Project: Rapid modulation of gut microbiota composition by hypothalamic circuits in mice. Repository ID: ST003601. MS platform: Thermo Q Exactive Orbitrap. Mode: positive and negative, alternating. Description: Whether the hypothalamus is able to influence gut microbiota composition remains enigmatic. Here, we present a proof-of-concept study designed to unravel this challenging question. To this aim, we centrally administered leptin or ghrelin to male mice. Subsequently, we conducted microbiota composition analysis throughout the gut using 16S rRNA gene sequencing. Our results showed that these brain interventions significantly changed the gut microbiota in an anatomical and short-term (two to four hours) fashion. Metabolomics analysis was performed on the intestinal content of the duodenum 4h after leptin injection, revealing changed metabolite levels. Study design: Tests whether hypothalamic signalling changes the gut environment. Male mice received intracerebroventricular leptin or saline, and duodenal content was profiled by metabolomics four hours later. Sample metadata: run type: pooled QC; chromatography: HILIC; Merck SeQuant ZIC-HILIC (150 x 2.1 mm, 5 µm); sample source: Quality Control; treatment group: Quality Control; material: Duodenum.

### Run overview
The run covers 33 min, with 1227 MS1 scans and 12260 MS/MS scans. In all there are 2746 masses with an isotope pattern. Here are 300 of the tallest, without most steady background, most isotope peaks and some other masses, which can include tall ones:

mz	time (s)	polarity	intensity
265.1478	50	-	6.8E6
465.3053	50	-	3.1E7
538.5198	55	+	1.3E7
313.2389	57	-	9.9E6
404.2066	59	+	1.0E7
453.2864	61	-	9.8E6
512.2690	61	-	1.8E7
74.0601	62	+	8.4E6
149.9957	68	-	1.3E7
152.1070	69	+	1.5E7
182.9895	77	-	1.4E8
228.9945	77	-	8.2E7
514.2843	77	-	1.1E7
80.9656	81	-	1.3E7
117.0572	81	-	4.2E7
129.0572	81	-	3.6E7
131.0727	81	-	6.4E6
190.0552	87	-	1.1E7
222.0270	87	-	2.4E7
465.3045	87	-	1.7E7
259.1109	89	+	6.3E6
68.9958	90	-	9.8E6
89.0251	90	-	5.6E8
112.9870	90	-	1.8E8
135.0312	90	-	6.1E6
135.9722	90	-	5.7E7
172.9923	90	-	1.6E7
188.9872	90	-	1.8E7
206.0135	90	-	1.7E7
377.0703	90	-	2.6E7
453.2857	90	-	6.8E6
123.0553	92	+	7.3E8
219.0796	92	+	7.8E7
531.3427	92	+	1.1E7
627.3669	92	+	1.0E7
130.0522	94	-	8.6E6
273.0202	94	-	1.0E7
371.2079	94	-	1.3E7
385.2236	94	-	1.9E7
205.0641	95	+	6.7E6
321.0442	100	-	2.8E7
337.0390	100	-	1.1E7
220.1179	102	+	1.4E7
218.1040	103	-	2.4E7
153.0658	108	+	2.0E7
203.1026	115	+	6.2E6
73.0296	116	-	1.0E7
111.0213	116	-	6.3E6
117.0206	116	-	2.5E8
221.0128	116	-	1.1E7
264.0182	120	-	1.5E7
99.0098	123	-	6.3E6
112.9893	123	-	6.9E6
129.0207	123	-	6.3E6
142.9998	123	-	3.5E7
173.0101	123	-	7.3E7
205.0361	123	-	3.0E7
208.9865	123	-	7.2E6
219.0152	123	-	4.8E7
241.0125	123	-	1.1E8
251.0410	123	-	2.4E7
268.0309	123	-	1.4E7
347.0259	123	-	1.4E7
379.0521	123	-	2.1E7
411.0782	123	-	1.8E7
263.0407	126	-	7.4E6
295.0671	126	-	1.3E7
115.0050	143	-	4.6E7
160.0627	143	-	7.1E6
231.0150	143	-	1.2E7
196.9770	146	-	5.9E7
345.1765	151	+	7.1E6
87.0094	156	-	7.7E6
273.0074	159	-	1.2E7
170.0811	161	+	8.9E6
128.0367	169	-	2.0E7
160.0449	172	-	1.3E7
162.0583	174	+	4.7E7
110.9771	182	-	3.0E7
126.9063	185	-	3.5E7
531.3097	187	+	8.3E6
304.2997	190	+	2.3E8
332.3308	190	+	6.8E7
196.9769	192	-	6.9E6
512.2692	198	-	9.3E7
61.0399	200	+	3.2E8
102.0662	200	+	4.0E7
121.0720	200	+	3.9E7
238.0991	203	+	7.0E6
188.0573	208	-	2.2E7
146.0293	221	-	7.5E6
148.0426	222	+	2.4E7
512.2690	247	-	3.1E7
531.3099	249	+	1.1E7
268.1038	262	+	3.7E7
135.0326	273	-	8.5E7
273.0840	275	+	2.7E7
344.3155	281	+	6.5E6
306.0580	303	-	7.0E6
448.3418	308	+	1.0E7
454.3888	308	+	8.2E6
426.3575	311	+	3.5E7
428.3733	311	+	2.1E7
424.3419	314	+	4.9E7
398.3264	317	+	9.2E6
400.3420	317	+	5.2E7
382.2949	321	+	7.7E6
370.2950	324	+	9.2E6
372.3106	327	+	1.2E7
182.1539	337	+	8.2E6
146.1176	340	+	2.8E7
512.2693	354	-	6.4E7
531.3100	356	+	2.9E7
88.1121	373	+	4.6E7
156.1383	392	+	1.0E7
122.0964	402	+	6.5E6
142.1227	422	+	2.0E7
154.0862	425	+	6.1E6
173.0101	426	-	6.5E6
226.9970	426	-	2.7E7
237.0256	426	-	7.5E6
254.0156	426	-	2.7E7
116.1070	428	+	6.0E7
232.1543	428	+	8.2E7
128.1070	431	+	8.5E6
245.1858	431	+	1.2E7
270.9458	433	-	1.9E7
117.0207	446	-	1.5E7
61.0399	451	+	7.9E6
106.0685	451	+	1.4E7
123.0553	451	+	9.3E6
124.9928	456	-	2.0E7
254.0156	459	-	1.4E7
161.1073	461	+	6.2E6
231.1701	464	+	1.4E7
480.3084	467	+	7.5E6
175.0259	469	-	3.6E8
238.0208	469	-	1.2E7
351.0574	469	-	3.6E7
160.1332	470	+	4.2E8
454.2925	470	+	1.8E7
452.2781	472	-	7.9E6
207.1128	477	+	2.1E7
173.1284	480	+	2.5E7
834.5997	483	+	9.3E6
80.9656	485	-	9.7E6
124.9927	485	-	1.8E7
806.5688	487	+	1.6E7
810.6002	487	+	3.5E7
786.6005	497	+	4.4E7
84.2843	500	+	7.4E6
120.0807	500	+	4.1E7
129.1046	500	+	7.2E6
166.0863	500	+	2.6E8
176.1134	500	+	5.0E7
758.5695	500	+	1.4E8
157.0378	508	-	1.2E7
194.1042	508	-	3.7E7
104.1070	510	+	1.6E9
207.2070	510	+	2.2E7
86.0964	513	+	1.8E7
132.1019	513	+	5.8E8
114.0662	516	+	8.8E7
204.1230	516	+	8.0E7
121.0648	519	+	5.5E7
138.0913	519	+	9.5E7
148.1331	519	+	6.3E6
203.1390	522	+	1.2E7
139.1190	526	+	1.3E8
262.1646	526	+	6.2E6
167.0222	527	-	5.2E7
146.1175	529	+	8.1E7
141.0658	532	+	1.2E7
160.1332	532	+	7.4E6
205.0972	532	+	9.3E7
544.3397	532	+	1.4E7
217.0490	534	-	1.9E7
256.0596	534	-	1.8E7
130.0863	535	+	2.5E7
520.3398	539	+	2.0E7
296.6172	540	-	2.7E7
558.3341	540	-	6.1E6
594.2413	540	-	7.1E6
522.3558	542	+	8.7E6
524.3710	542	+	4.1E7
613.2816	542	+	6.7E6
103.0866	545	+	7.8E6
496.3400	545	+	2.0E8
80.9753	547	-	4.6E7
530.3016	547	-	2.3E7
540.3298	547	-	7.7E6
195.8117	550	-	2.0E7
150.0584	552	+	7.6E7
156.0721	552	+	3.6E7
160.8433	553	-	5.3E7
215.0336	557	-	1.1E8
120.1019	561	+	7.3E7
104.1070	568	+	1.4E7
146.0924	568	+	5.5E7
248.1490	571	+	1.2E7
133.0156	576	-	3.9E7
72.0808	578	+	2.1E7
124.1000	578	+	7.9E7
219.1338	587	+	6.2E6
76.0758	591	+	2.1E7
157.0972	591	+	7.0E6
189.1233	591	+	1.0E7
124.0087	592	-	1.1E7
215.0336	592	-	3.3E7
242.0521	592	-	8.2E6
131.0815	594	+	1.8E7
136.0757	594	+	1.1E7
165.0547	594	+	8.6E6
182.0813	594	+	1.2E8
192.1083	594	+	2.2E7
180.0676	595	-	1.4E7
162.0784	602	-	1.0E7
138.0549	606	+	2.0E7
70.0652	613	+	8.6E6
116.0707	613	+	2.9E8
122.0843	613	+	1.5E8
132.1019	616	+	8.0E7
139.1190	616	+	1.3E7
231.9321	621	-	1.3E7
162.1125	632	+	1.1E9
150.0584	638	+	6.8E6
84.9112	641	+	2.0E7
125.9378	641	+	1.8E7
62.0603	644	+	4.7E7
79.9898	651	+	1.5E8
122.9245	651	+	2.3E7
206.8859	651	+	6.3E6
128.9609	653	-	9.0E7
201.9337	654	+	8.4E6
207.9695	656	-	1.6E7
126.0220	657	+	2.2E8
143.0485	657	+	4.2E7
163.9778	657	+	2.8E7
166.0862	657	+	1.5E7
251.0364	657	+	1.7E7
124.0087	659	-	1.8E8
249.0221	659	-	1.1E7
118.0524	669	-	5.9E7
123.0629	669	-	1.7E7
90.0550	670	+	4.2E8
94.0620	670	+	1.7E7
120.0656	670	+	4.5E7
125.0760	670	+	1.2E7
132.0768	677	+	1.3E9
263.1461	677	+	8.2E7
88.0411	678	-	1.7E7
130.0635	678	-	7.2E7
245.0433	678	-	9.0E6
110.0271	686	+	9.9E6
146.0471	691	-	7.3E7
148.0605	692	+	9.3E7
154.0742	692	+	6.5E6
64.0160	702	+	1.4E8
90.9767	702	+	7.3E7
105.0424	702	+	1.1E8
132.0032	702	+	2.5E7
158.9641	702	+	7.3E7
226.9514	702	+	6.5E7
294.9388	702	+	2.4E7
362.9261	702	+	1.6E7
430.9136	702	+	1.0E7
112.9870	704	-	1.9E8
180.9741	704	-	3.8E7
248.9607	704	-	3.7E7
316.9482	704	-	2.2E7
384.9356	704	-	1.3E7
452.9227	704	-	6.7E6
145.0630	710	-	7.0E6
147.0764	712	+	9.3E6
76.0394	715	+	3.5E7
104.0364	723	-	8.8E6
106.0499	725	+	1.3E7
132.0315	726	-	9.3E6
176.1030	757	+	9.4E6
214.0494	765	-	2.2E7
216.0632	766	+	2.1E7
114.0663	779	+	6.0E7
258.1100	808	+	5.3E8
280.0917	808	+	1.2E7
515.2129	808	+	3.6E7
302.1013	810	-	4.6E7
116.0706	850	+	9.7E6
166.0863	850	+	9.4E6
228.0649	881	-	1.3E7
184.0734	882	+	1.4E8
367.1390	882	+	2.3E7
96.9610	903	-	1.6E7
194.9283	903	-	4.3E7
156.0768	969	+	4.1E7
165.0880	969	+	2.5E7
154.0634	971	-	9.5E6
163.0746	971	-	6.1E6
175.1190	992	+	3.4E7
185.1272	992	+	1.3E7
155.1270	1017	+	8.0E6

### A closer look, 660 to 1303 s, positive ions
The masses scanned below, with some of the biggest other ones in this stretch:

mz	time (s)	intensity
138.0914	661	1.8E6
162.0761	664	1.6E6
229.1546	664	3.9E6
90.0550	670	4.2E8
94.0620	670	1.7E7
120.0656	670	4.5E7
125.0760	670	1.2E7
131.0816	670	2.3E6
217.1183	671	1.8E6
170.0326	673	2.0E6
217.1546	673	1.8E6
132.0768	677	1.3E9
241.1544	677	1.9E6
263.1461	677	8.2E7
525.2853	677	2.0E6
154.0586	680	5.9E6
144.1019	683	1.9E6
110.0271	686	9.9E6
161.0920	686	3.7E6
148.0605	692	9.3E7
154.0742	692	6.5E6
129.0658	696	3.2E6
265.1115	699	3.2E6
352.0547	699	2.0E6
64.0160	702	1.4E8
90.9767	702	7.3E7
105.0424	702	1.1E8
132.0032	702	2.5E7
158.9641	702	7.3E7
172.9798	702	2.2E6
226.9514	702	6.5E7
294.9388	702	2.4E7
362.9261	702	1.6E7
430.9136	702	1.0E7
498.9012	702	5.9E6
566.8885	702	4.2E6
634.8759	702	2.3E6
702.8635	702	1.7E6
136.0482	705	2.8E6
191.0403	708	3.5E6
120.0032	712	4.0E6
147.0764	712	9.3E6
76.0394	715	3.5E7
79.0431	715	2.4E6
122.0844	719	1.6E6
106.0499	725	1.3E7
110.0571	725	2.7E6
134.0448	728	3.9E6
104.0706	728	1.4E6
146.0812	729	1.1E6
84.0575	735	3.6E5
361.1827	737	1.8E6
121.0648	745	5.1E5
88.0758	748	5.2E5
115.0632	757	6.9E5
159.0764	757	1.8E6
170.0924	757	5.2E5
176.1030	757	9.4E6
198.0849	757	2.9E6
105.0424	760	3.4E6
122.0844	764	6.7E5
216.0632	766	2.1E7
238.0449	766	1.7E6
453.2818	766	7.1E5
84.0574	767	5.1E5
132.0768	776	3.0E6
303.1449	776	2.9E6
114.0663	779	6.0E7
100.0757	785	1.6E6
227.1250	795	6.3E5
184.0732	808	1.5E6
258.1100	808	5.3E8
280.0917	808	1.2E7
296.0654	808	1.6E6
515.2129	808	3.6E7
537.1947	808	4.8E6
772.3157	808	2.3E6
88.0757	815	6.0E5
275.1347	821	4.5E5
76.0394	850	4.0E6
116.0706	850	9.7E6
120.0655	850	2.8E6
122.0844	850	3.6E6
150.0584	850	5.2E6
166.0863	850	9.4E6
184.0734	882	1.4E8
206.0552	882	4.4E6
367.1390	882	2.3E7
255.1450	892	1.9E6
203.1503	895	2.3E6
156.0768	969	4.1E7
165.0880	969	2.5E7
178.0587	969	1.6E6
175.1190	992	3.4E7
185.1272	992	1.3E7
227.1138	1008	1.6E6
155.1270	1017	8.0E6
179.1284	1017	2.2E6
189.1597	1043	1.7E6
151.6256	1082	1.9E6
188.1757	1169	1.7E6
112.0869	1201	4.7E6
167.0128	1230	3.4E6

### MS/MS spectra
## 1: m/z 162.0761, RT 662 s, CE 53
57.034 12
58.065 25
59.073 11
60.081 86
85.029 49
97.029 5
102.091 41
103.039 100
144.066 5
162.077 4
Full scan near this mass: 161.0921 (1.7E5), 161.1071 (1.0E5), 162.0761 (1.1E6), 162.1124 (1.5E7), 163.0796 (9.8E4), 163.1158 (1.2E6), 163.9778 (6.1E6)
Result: The ion is C6H12NO4+. Estimated probability 1.00.
Annotated peaks:
  57.034 C3H5O+
  58.065 C3H8N+
  60.081 C3H10N+
  85.029 C4H5O2+ (loss of C2H7NO2)
  97.029 C5H5O2+
  103.039 C4H7O3+ (loss of C2H5NO)
  144.066 C6H10NO3+ (loss of H2O)
  162.077 C6H12NO4+ precursor
Chance of each structure for C6H11NO4 [M+H]+:
  3-aminoadipic acid, NC(CCC(=O)O)CC(=O)O (0.05)
  Aminoadipate, NC(CCCC(=O)O)C(=O)O (0.04)
  6-amino-4-hydroxy-6-oxohexanoic acid, NC(=O)CC(O)CCC(=O)O (0.04)
  not listed (0.87)

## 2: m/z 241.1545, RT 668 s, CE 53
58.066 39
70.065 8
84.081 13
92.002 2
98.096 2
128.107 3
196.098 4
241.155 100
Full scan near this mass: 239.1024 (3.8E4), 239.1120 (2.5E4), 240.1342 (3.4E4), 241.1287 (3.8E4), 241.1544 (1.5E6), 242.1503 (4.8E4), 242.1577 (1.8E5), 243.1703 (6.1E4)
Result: The ion is C12H21N2O3+. Estimated probability 1.00. Class: Carboxylic acids and derivatives.
Annotated peaks:
  58.066 C3H8N+
  70.065 C4H8N+
  84.081 C5H10N+
  98.096 C6H12N+
  128.107 C7H14NO+
  196.098 C10H14NO3+ (loss of C2H7N)
  241.155 C12H21N2O3+ precursor

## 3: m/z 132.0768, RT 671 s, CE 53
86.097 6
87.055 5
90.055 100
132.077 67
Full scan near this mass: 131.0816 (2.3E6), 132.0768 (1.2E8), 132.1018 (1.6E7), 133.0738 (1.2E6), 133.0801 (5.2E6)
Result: C4H9N3O2, seen as [M+H]+. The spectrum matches Creatine, CN(CC(=O)O)C(=N)N (MSI level 2).
Annotated peaks:
  87.055 C3H7N2O+ (loss of CH3NO)
  90.055 C3H8NO2+ (loss of CH2N2)
  132.077 C4H10N3O2+ precursor

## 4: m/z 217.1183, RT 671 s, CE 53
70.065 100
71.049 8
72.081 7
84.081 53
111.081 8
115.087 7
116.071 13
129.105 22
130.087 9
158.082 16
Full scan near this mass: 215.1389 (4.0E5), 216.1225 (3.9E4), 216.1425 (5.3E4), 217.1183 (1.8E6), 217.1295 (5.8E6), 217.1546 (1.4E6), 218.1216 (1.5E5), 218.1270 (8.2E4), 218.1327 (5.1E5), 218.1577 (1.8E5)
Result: Ion C9H17N2O4+, likely [M+H]+ of C9H16N2O4; structure open. Estimated probability 0.98.
Annotated peaks:
  70.065 C4H8N+
  71.049 C4H7O+
  72.081 C4H10N+
  84.081 C5H10N+
  111.081 C7H11O+
  115.087 C5H11N2O+
  116.071 C5H10NO2+
  130.087 C6H12NO2+ (loss of C3H5NO2)
  158.082 C7H12NO3+ (loss of C2H5NO)
Chance of each structure for C9H16N2O4 [M+H]+:
  2,5-Bis(acetylamino)pentanoic acid, CC(=O)NCCCC(NC(C)=O)C(=O)O (0.10)
  not listed (0.90)

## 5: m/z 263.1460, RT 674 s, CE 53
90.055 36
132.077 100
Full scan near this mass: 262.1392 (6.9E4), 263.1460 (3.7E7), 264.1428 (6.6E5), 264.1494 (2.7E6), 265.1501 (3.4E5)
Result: Appears at about the same time as scan 3, and the two masses fit one molecule, C4H9N3O2, as [M+H]+ there and [2M+H]+ here. The ion is then C8H19N6O4+.
Annotated peaks:
  90.055 C3H8NO2+
  132.077 C4H10N3O2+

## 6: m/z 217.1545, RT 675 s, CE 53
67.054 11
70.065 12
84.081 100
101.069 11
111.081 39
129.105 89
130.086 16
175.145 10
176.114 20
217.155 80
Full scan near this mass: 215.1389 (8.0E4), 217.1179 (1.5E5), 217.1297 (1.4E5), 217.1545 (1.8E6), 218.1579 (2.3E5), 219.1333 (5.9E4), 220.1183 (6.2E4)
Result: Ion C10H21N2O3+, likely [M+H]+ of C10H20N2O3; structure open. Estimated probability 0.98.
Annotated peaks:
  67.054 C5H7+
  70.065 C4H8N+
  84.081 C5H10N+
  111.081 C7H11O+
  130.086 C6H12NO2+ (loss of C4H9NO)
  175.145 C8H19N2O2+ (loss of C2H2O)
  217.155 C10H21N2O3+ precursor
Chance of each structure for C10H20N2O3 [M+H]+:
  N2-acetyl,N6,N6-dimethyllysine, CC(=O)NC(CCCCN(C)C)C(=O)O (0.48)
  not listed (0.52)

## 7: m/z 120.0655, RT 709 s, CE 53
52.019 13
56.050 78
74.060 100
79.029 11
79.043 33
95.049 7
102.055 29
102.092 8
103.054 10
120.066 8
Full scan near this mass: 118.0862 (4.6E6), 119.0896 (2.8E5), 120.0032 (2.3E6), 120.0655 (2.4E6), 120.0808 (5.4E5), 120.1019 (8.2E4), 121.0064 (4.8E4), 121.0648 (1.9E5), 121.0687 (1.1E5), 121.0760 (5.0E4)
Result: [M+H]+ of C4H9NO3; best candidate, uncertain: threonine, CC(O)C(N)C(=O)O. Estimated probability 0.65. The spectrum may be mixed.
Annotated peaks:
  52.019 C3H2N+
  56.050 C3H6N+ (loss of CH2O2 + H2O)
  74.060 C3H8NO+ (loss of CH2O2)
  102.055 C4H8NO2+ (loss of H2O)
  120.066 C4H10NO3+ precursor
Chance of each structure for C4H9NO3 [M+H]+:
  threonine, CC(O)C(N)C(=O)O (0.65)
  3-amino-3-hydroxy-2-methylpropanoic acid, CC(C(=O)O)C(N)O (0.06)
  not listed (0.29)

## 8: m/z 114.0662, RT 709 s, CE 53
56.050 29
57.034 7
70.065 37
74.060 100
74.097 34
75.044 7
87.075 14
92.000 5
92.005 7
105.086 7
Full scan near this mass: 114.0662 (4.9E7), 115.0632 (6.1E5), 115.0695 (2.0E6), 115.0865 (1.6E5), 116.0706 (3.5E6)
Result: The ion is C4H8N3O+. A better scan would help confirm this. Estimated probability 0.97.
Annotated peaks:
  56.050 C3H6N+ (loss of CH2N2O)
  57.034 C3H5O+ (loss of CH3N3)
  74.060 C3H8NO+ (loss of CN2)

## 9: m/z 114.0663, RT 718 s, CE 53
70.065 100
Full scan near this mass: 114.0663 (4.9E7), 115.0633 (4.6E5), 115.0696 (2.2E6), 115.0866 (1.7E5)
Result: The ion is C4H8N3O+.

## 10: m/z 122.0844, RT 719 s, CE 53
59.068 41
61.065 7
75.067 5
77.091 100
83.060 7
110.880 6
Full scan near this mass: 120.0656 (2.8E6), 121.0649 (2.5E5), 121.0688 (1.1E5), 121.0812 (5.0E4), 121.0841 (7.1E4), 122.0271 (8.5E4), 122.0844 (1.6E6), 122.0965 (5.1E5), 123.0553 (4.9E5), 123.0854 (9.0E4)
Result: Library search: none. No confident formula. Fragments with one fitting formula: 83.060 C4H7N2+.

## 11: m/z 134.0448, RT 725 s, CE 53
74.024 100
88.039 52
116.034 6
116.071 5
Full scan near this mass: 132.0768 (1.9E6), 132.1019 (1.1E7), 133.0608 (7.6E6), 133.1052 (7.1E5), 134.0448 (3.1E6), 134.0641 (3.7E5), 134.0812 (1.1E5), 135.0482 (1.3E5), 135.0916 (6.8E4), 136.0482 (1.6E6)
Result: C4H7NO4, seen as [M+H]+; assigned to Aspartic acid, NC(CC(=O)O)C(=O)O. Estimated probability 0.96.
Annotated peaks:
  74.024 C2H4NO2+ (loss of C2H4O2)
  88.039 C3H6NO2+ (loss of CH2O2)
  116.034 C4H6NO3+ (loss of H2O)
Chance of each structure for C4H7NO4 [M+H]+:
  Aspartic acid, NC(CC(=O)O)C(=O)O (0.96)
  not listed (0.04)

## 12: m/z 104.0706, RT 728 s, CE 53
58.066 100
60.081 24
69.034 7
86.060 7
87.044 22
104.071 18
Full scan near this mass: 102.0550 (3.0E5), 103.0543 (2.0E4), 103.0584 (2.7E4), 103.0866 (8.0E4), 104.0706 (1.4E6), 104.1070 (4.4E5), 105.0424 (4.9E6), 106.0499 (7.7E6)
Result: Ion C4H10NO2+, likely [M+H]+ of C4H9NO2; structure open. Estimated probability 0.88.
Annotated peaks:
  58.066 C3H8N+ (loss of CH2O2)
  60.081 C3H10N+ (loss of CO2)
  69.034 C4H5O+ (loss of H2O + NH3)
  86.060 C4H8NO+ (loss of H2O)
  87.044 C4H7O2+ (loss of NH3)
  104.071 C4H10NO2+ precursor

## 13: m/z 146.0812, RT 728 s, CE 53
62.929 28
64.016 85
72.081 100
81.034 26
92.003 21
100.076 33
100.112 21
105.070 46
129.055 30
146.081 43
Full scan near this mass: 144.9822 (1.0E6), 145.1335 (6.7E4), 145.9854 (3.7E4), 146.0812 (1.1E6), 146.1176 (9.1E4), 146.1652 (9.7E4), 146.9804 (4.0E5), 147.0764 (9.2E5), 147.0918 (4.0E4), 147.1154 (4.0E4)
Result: Ion C6H12NO3+, likely [M+H]+ of C6H11NO3; structure open. Estimated probability 0.76.
Annotated peaks:
  72.081 C4H10N+ (loss of C2H2O3)
  81.034 C5H5O+
  100.076 C5H10NO+ (loss of CH2O2)
  129.055 C6H9O3+ (loss of NH3)
  146.081 C6H12NO3+ precursor
Chance of each structure for C6H11NO3 [M+H]+:
  2-amino-5-hydroxyhex-5-enoic acid, C=C(O)CCC(N)C(=O)O (0.05)
  2-amino-3-(hydroxymethyl)pent-3-enoic acid, CC=C(CO)C(N)C(=O)O (0.04)
  6-amino-2-oxohexanoic acid, NCCCCC(=O)C(=O)O (0.04)
  3-amino-4-methyl-2-oxopentanoic acid, CC(C)C(N)C(=O)C(=O)O (0.03)
  not listed (0.84)

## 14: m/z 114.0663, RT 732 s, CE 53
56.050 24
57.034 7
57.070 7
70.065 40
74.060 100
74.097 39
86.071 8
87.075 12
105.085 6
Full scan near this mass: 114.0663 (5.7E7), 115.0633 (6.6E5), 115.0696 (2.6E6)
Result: The ion is C4H8N3O+. A better scan would help confirm this. Estimated probability 0.96.
Annotated peaks:
  56.050 C3H6N+ (loss of CH2N2O)
  57.034 C3H5O+ (loss of CH3N3)
  74.060 C3H8NO+ (loss of CN2)
  86.071 C3H8N3+ (loss of CO)

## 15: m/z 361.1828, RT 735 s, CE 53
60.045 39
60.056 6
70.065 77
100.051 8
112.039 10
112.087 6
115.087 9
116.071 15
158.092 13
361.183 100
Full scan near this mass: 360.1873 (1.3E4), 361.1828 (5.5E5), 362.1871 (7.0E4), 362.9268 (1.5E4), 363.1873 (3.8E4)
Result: Ion C13H25N6O6+, likely [M+H]+ of C13H24N6O6; structure open. Estimated probability 0.94.
Annotated peaks:
  60.045 C2H6NO+
  70.065 C4H8N+
  100.051 C3H6N3O+
  112.039 C5H6NO2+
  112.087 C5H10N3+
  115.087 C5H11N2O+
  116.071 C5H10NO2+
  158.092 C6H12N3O2+
  361.183 C13H25N6O6+ precursor

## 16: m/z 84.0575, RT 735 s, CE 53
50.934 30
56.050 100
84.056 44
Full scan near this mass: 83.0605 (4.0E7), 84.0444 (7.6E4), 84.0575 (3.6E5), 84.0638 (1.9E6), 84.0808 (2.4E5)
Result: Ion C3H6N3+, likely [M+H]+ of C3H5N3; structure open. The spectrum may be mixed.

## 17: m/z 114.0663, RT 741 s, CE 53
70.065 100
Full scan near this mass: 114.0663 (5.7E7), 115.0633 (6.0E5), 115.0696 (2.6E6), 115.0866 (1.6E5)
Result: The ion is C4H8N3O+.

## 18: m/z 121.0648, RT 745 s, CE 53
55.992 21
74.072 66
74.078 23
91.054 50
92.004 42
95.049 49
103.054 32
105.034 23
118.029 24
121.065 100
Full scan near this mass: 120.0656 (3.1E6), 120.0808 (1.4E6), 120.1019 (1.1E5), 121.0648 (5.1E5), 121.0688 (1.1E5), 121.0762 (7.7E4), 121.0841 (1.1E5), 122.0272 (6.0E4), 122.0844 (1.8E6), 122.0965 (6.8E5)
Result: Ion formula probably C8H9O+.

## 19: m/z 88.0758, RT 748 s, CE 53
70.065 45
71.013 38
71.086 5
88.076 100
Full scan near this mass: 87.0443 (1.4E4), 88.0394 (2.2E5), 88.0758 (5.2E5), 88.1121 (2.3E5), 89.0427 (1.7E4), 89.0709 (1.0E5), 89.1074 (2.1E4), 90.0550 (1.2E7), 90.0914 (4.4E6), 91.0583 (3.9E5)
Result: Ion C4H10NO+, likely [M+H]+ of C4H9NO; structure open. Estimated probability 0.96.
Annotated peaks:
  70.065 C4H8N+ (loss of H2O)
  88.076 C4H10NO+ precursor
Chance of each structure for C4H9NO [M+H]+:
  2-(1-Aziridinyl)ethanol, OCCN1CC1 (0.32)
  pyrrolidin-3-ol, OC1CCNC1 (0.06)
  3-aminobutan-2-one, CC(=O)C(C)N (0.05)
  not listed (0.57)

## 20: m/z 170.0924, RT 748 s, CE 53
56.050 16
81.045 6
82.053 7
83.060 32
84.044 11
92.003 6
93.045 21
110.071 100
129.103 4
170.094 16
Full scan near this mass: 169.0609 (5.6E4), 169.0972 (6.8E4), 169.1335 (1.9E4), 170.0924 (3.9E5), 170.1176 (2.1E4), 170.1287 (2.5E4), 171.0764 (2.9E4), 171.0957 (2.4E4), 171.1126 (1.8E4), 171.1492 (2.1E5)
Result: Neutral formula C7H11N3O2 ([M+H]+); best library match Histidine methyl ester, SMILES COC(=O)C(N)Cc1cnc[nH]1.
Annotated peaks:
  56.050 C3H6N+
  81.045 C4H5N2+ (piece *Cc1cnc[nH]1)
  83.060 C4H7N2+ (piece *Cc1cnc[nH]1)
  93.045 C5H5N2+ (loss of C2H7NO2)
  110.071 C5H8N3+ histidine immonium
  170.094 C7H12N3O2+ precursor

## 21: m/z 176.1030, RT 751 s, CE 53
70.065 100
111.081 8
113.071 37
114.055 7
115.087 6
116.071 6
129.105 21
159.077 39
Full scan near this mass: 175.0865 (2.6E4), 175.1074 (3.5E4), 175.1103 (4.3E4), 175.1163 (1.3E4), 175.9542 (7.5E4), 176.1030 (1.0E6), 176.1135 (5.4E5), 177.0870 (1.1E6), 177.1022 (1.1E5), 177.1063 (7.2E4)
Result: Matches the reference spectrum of Citrulline. Formula C6H13N3O3, ion [M+H]+, structure NC(=O)NCCCC(N)C(=O)O. Regioisomers cannot be ruled out by MS2.
Annotated peaks:
  70.065 C4H8N+
  113.071 C5H9N2O+ (loss of CH5NO2)
  114.055 C5H8NO2+ (loss of CH6N2O)
  115.087 C5H11N2O+ (loss of CH3NO2)
  116.071 C5H10NO2+ (piece *CCCC(N)C(=O)O)
  159.077 C6H11N2O3+ (loss of NH3)

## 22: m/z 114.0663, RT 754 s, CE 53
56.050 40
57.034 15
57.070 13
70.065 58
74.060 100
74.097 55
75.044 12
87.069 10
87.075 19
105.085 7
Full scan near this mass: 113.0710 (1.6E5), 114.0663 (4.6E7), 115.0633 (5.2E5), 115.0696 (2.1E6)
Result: The ion is C4H8N3O+. A better scan would help confirm this.

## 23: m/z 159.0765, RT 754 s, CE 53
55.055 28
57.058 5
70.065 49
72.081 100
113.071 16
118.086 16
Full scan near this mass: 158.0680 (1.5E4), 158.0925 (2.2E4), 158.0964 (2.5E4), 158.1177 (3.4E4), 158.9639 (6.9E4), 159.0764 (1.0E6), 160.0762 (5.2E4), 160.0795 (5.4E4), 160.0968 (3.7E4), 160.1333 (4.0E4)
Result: Appears at about the same time as scan 21, and the two masses fit one molecule, C6H13N3O3, as [M+H]+ there and [M+H-NH3]+ here. That would make the ion C6H11N2O3+.
Annotated peaks:
  55.055 C4H7+
  70.065 C4H8N+ (loss of C2H3NO3)
  72.081 C4H10N+ (loss of C2HNO3)
  113.071 C5H9N2O+ (loss of CH2O2)

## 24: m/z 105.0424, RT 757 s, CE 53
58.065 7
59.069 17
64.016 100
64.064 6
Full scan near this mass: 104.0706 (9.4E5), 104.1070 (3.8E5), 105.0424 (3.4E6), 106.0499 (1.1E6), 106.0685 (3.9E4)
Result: Ion formula probably C4H6N2Na+. This ion alone may not settle the call. Estimated probability 0.89.
Annotated peaks:
  64.016 C2H3NNa+ (loss of C2H3N)

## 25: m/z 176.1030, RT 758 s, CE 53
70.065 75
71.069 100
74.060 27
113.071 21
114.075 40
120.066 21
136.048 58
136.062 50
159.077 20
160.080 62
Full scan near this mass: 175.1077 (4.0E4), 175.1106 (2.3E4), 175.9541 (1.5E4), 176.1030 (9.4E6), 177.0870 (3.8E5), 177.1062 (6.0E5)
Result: The ion is C6H14N3O3+. Some main peaks are unassigned, so the spectrum may be mixed.

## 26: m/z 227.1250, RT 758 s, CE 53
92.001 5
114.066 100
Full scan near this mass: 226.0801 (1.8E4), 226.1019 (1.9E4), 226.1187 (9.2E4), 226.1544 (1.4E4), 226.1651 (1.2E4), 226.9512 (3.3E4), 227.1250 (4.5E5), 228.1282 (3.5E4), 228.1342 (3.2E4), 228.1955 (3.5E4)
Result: The ion is C8H15N6O2+. Estimated probability 0.98.
Annotated peaks:
  114.066 C4H8N3O+

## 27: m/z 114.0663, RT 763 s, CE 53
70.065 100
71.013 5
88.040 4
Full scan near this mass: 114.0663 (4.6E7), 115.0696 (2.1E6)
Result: Ion C4H8N3O+, likely [M+H]+ of C4H7N3O; structure open.

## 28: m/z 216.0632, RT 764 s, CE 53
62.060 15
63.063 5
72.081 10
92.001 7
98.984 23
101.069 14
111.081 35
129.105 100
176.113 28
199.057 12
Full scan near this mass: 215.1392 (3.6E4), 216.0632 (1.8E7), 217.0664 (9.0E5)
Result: Ion formula probably C5H15NO6P+. Some main peaks are unassigned, so the spectrum may be mixed.

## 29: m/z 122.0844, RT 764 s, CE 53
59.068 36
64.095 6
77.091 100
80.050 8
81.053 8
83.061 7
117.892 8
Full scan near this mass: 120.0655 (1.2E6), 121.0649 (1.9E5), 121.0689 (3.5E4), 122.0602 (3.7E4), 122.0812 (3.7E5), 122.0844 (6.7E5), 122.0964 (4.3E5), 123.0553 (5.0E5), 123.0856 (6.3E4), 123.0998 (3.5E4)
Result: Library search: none. No confident formula. Fragments with one fitting formula: 83.061 C4H7N2+, 80.050 C5H6N+. The spectrum may be mixed.

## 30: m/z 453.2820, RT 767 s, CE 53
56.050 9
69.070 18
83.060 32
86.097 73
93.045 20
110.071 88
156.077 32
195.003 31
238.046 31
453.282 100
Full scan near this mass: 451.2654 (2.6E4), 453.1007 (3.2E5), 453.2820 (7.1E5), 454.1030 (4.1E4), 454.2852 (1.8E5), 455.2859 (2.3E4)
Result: Ion C21H37N6O5+, likely [M+H]+ of C21H36N6O5; structure open. Estimated probability 0.94. Class: Polypeptides.
Annotated peaks:
  56.050 C3H6N+
  69.070 C5H9+
  83.060 C4H7N2+
  86.097 C5H12N+
  93.045 C5H5N2+
  110.071 C5H8N3+
  156.077 C6H10N3O2+
  238.046 C9H8N3O5+
  453.282 C21H37N6O5+ precursor
Chance of each structure for C21H36N6O5 [M+H]+:
  CCC(C)C(N)C(=O)NC(C)C(=O)NC(C(=O)NC(Cc1cnc[nH]1)C(=O)O)C(C)CC (in silico) (0.07)
  CCC(C)C(N)C(=O)NC(C)C(=O)NC(CC(C)C)C(=O)NC(Cc1cnc[nH]1)C(=O)O (in silico) (0.03)
  not listed (0.90)

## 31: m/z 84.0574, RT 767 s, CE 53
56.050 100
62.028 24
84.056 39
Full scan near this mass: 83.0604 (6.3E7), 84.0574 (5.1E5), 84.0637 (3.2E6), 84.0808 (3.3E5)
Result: Ion formula probably C3H6N3+. The spectrum may be mixed.

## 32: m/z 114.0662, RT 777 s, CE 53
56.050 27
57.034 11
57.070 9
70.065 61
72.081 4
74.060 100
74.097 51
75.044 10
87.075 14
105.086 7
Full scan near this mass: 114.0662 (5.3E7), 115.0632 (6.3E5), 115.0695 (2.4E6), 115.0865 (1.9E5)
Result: Ion formula probably C4H8N3O+. A better scan would help confirm this. Estimated probability 0.90.
Annotated peaks:
  56.050 C3H6N+ (loss of CH2N2O)
  57.034 C3H5O+ (loss of CH3N3)
  74.060 C3H8NO+ (loss of CN2)

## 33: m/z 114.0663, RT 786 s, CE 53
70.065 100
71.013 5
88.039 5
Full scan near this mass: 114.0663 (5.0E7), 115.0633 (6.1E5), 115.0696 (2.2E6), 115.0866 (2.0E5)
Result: Ion C4H8N3O+, likely [M+H]+ of C4H7N3O; structure open.

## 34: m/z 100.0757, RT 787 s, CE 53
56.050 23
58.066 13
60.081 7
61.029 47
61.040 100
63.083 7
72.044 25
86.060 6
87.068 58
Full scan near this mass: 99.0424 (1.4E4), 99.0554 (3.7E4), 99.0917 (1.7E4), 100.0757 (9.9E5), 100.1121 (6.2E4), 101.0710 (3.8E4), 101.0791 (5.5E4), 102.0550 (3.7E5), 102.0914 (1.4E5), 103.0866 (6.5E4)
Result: The ion is C5H10NO+. Some main peaks are unassigned, so the spectrum may be mixed.

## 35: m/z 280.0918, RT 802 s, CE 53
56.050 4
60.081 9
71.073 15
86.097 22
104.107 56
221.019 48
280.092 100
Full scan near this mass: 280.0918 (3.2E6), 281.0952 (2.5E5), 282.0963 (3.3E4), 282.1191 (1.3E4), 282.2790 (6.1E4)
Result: Neutral formula C8H20NO6P ([M+Na]+); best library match Glycero-3-phosphocholine, SMILES C[N+](C)(C)CCOP(=O)([O-])OCC(O)CO. A positional isomer or stereoisomer could give the same spectrum.
Annotated peaks:
  60.081 C3H10N+ protonated trimethylamine
  86.097 C5H12N+
  104.107 C5H14NO+ choline
  221.019 C5H11NaO6P+ (piece *CCOP(=O)([O-])OCC(O)CO)
  280.092 C8H20NNaO6P+ precursor

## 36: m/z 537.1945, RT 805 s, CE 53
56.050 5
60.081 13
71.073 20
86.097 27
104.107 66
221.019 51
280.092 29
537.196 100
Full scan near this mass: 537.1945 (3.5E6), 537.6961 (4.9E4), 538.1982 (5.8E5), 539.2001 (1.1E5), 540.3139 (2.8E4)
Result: Appears at about the same time as scan 35, and together they fit one molecule, C8H20NO6P, as [M+Na]+ there and [2M+Na]+ here. That would make the ion C16H40N2NaO12P2+.
Annotated peaks:
  56.050 C3H6N+
  60.081 C3H10N+
  86.097 C5H12N+
  104.107 C5H14NO+
  280.092 C8H20NNaO6P+
  537.196 C16H40N2NaO12P2+ precursor

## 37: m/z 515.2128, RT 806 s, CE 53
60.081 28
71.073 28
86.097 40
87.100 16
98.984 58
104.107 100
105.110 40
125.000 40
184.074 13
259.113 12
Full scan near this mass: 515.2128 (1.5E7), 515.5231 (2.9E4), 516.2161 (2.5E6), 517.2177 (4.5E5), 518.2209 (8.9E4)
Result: Comes out with scan 35, and together they fit one molecule, C8H20NO6P, as [M+Na]+ there and [2M+H]+ here. The ion is then C16H41N2O12P2+.
Annotated peaks:
  60.081 C3H10N+
  86.097 C5H12N+
  98.984 H4O4P+
  104.107 C5H14NO+
  125.000 C2H6O4P+
  184.074 C5H15NO4P+

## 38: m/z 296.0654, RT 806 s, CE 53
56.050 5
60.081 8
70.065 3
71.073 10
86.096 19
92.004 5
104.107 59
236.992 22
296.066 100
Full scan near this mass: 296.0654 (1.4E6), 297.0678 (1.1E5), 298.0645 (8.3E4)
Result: Elutes with scan 35, and together they fit one molecule, C8H20NO6P, as [M+Na]+ there and [M+K]+ here. C8H20NO6P, seen as [M+K]+; assigned to Glycero-3-phosphocholine, C[N+](C)(C)CCOP(=O)([O-])OCC(O)CO. Estimated probability 0.92. Class: Glycerophospholipids.
Annotated peaks:
  56.050 C3H6N+
  60.081 C3H10N+ protonated trimethylamine
  70.065 C4H8N+
  86.096 C5H12N+
  104.107 C5H14NO+ choline
  236.992 C5H11KO6P+ (piece *CCOP(=O)([O-])OCC(O)CO)
  296.066 C8H20KNO6P+ precursor
Chance of each structure for C8H20NO6P [M+K]+:
  Glycero-3-phosphocholine, C[N+](C)(C)CCOP(=O)([O-])OCC(O)CO (0.92)
  not listed (0.08)

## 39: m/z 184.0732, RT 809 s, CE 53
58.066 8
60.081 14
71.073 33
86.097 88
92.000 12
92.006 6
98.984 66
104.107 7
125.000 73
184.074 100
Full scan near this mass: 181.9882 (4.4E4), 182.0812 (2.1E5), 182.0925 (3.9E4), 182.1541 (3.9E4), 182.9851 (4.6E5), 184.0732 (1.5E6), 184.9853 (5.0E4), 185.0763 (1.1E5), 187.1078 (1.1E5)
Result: The ion is C5H15NO4P+. Estimated probability 1.00.
Annotated peaks:
  58.066 C3H8N+
  60.081 C3H10N+
  86.097 C5H12N+ (loss of H3PO4)
  98.984 H4O4P+ (loss of C5H11N)
  104.107 C5H14NO+ (loss of HPO3)
  125.000 C2H6O4P+ (loss of C3H9N)
  184.074 C5H15NO4P+ precursor

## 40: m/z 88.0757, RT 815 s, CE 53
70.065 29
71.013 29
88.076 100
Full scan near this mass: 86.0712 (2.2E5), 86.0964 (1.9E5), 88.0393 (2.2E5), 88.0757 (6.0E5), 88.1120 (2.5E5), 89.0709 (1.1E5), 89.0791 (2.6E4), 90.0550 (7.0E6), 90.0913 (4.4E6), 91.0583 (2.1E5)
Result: Ion C4H10NO+, likely [M+H]+ of C4H9NO; structure open. Estimated probability 0.93.
Annotated peaks:
  70.065 C4H8N+ (loss of H2O)
  88.076 C4H10NO+ precursor
Chance of each structure for C4H9NO [M+H]+:
  2-(1-Aziridinyl)ethanol, OCCN1CC1 (0.15)
  pyrrolidin-3-ol, OC1CCNC1 (0.06)
  Morpholine, C1COCCN1 (0.06)
  3-aminobutan-2-one, CC(=O)C(C)N (0.04)
  not listed (0.69)

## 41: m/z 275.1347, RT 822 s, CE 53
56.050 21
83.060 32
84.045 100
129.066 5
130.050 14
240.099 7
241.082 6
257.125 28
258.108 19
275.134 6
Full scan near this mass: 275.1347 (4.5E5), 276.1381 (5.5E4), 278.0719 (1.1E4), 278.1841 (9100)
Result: Ion C10H19N4O5+, likely [M+H]+ of C10H18N4O5; structure open. Estimated probability 1.00. Class: Carboxylic acids and derivatives.
Annotated peaks:
  56.050 C3H6N+
  83.060 C4H7N2+
  84.045 C4H6NO+
  129.066 C5H9N2O2+
  130.050 C5H8NO3+
  240.099 C10H14N3O4+ (loss of H2O + NH3)
  257.125 C10H17N4O4+ (loss of H2O)
  258.108 C10H16N3O5+ (loss of NH3)
  275.134 C10H19N4O5+ precursor
Chance of each structure for C10H18N4O5 [M+H]+:
  H-Gln-Gln-OH, NC(=O)CCC(N)C(=O)NC(CCC(N)=O)C(=O)O (0.18)
  Glutaminyl-Gamma-glutamate, NC(=O)CCC(N)C(=O)NC(=O)CCC(N)C(=O)O (0.03)
  not listed (0.79)

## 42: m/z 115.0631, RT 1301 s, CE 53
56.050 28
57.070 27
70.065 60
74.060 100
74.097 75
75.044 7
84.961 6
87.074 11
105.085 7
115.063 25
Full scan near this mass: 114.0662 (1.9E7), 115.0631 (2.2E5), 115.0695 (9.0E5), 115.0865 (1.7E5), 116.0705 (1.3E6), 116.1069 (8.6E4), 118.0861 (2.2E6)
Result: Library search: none. No confident formula. Fragments with one fitting formula: 75.044 C3H7O2+, 74.060 C3H8NO+, 70.065 C4H8N+, 57.070 C4H9+, 56.050 C3H6N+. The spectrum may be mixed.

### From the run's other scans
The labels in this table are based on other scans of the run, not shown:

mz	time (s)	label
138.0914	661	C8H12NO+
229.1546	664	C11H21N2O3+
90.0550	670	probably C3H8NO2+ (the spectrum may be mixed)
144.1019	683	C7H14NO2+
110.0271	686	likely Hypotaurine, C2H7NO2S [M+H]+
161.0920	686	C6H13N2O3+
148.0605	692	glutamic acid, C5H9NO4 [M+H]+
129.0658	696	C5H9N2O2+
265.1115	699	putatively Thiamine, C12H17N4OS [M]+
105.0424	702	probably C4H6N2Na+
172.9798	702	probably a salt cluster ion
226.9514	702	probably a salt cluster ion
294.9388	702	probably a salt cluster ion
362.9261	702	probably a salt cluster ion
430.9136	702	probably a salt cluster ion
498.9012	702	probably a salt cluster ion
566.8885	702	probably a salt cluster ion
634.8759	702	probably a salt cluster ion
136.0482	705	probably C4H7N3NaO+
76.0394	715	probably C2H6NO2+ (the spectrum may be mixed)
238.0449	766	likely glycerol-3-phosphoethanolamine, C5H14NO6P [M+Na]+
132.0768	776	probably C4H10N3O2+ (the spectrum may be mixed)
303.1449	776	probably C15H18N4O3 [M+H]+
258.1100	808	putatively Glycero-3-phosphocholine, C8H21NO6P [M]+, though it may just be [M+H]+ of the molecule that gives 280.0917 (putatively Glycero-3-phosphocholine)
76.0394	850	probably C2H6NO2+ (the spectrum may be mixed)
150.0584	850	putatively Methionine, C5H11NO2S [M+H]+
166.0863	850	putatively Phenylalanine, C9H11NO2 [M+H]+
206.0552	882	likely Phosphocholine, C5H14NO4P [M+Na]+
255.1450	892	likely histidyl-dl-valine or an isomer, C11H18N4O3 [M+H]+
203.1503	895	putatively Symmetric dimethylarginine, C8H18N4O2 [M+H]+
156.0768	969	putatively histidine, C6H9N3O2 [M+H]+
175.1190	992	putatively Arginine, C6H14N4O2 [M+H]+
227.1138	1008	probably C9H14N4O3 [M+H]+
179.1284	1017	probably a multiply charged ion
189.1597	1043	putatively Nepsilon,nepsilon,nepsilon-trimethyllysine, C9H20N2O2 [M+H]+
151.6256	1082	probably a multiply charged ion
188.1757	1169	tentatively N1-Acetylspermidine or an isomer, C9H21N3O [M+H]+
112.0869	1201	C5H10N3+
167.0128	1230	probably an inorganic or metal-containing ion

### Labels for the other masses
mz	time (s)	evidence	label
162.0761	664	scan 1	C6H12NO4+
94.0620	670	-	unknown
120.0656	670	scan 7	tentatively threonine, C4H9NO3 [M+H]+ (the spectrum may be mixed)
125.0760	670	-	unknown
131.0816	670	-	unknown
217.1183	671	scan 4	probably C9H16N2O4 [M+H]+
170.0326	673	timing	probably [M+K]+ of the molecule that gives 132.0768 (putatively Creatine)
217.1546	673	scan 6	probably C10H20N2O3 [M+H]+
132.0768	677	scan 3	putatively Creatine, C4H9N3O2 [M+H]+
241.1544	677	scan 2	C12H21N2O3+
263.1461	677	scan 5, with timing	probably [2M+H]+ of the molecule that gives 132.0768 (putatively Creatine)
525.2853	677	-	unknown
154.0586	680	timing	probably [M+Na]+ of the molecule that gives 132.0768 (putatively Creatine)
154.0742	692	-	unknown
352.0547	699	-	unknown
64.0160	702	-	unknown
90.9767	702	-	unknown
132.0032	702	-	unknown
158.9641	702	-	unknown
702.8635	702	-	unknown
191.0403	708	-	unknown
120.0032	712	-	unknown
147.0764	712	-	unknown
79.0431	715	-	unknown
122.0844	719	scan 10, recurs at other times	unknown (perhaps background, or a peak's tail)
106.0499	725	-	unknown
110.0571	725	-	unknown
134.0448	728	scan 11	Aspartic acid, C4H7NO4 [M+H]+
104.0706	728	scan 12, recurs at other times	probably C4H9NO2 [M+H]+ (perhaps background, or a peak's tail)
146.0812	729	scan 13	probably C6H11NO3 [M+H]+
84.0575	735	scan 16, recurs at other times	probably C3H5N3 [M+H]+ (the spectrum may be mixed) (perhaps background, or a peak's tail)
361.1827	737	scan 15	probably C13H24N6O6 [M+H]+
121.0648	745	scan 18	tentatively C8H9O+
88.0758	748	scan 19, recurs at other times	probably C4H9NO [M+H]+ (perhaps background, or a peak's tail)
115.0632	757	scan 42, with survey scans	probably an isotope peak of 114.0663
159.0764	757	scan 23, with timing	probably [M+H-NH3]+ of the molecule that gives 176.1030 (putatively Citrulline)
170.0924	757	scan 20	putatively Histidine methyl ester, C7H11N3O2 [M+H]+
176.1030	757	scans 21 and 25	putatively Citrulline, C6H13N3O3 [M+H]+
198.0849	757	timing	probably [M+Na]+ of the molecule that gives 176.1030 (putatively Citrulline)
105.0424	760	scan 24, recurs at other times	tentatively C4H6N2Na+ (perhaps background, or a peak's tail)
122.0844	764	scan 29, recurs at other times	unknown (perhaps background, or a peak's tail)
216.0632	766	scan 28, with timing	probably [M+H]+ of the molecule that gives 238.0449 (likely glycerol-3-phosphoethanolamine)
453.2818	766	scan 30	probably C21H36N6O5 [M+H]+
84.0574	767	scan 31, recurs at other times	tentatively C3H6N3+ (the spectrum may be mixed) (perhaps background, or a peak's tail)
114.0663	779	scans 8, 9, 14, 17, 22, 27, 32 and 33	probably C4H7N3O [M+H]+
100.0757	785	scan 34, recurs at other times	probably C5H10NO+ (the spectrum may be mixed) (perhaps background, or a peak's tail)
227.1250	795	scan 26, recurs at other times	C8H15N6O2+ (perhaps background, or a peak's tail)
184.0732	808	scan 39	C5H15NO4P+
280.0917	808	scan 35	putatively Glycero-3-phosphocholine, C8H20NO6P [M+Na]+
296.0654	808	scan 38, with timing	probably [M+K]+ of the molecule that gives 280.0917 (putatively Glycero-3-phosphocholine)
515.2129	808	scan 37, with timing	probably [2M+H]+ of the molecule that gives 280.0917 (putatively Glycero-3-phosphocholine)
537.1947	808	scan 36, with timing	probably [2M+Na]+ of the molecule that gives 280.0917 (putatively Glycero-3-phosphocholine)
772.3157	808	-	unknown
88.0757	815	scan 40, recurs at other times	probably C4H9NO [M+H]+ (perhaps background, or a peak's tail)
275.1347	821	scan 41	probably C10H18N4O5 [M+H]+
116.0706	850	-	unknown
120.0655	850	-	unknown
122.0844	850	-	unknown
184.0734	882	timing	probably [M+H]+ of the molecule that gives 206.0552 (likely Phosphocholine)
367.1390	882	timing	probably [2M+H]+ of the molecule that gives 206.0552 (likely Phosphocholine)
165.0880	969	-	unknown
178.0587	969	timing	probably [M+Na]+ of the molecule that gives 156.0768 (putatively histidine)
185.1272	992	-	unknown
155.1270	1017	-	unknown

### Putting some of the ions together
- At 677 s, 4 masses probably come from one molecule, putatively Creatine (C4H9N3O2): 132.0768 [M+H]+, 154.0586 [M+Na]+, 170.0326 [M+K]+ and 263.1461 [2M+H]+.
- At 757 s, 3 masses probably come from one molecule, putatively Citrulline (C6H13N3O3): 176.1030 [M+H]+, 198.0849 [M+Na]+ and 159.0764 [M+H-NH3]+.
- At 766 s, 2 masses probably come from one molecule, likely glycerol-3-phosphoethanolamine (C5H14NO6P): 238.0449 [M+Na]+ and 216.0632 [M+H]+.
- At 808 s, 4 masses probably come from one molecule, putatively Glycero-3-phosphocholine (C8H20NO6P): 280.0917 [M+Na]+, 296.0654 [M+K]+, 515.2129 [2M+H]+ and 537.1947 [2M+Na]+.
- At 882 s, 3 masses probably come from one molecule, likely Phosphocholine (C5H14NO4P): 206.0552 [M+Na]+, 184.0734 [M+H]+ and 367.1390 [2M+H]+.
- At 969 s, 2 masses probably come from one molecule, putatively histidine (C6H9N3O2): 156.0768 [M+H]+ and 178.0587 [M+Na]+.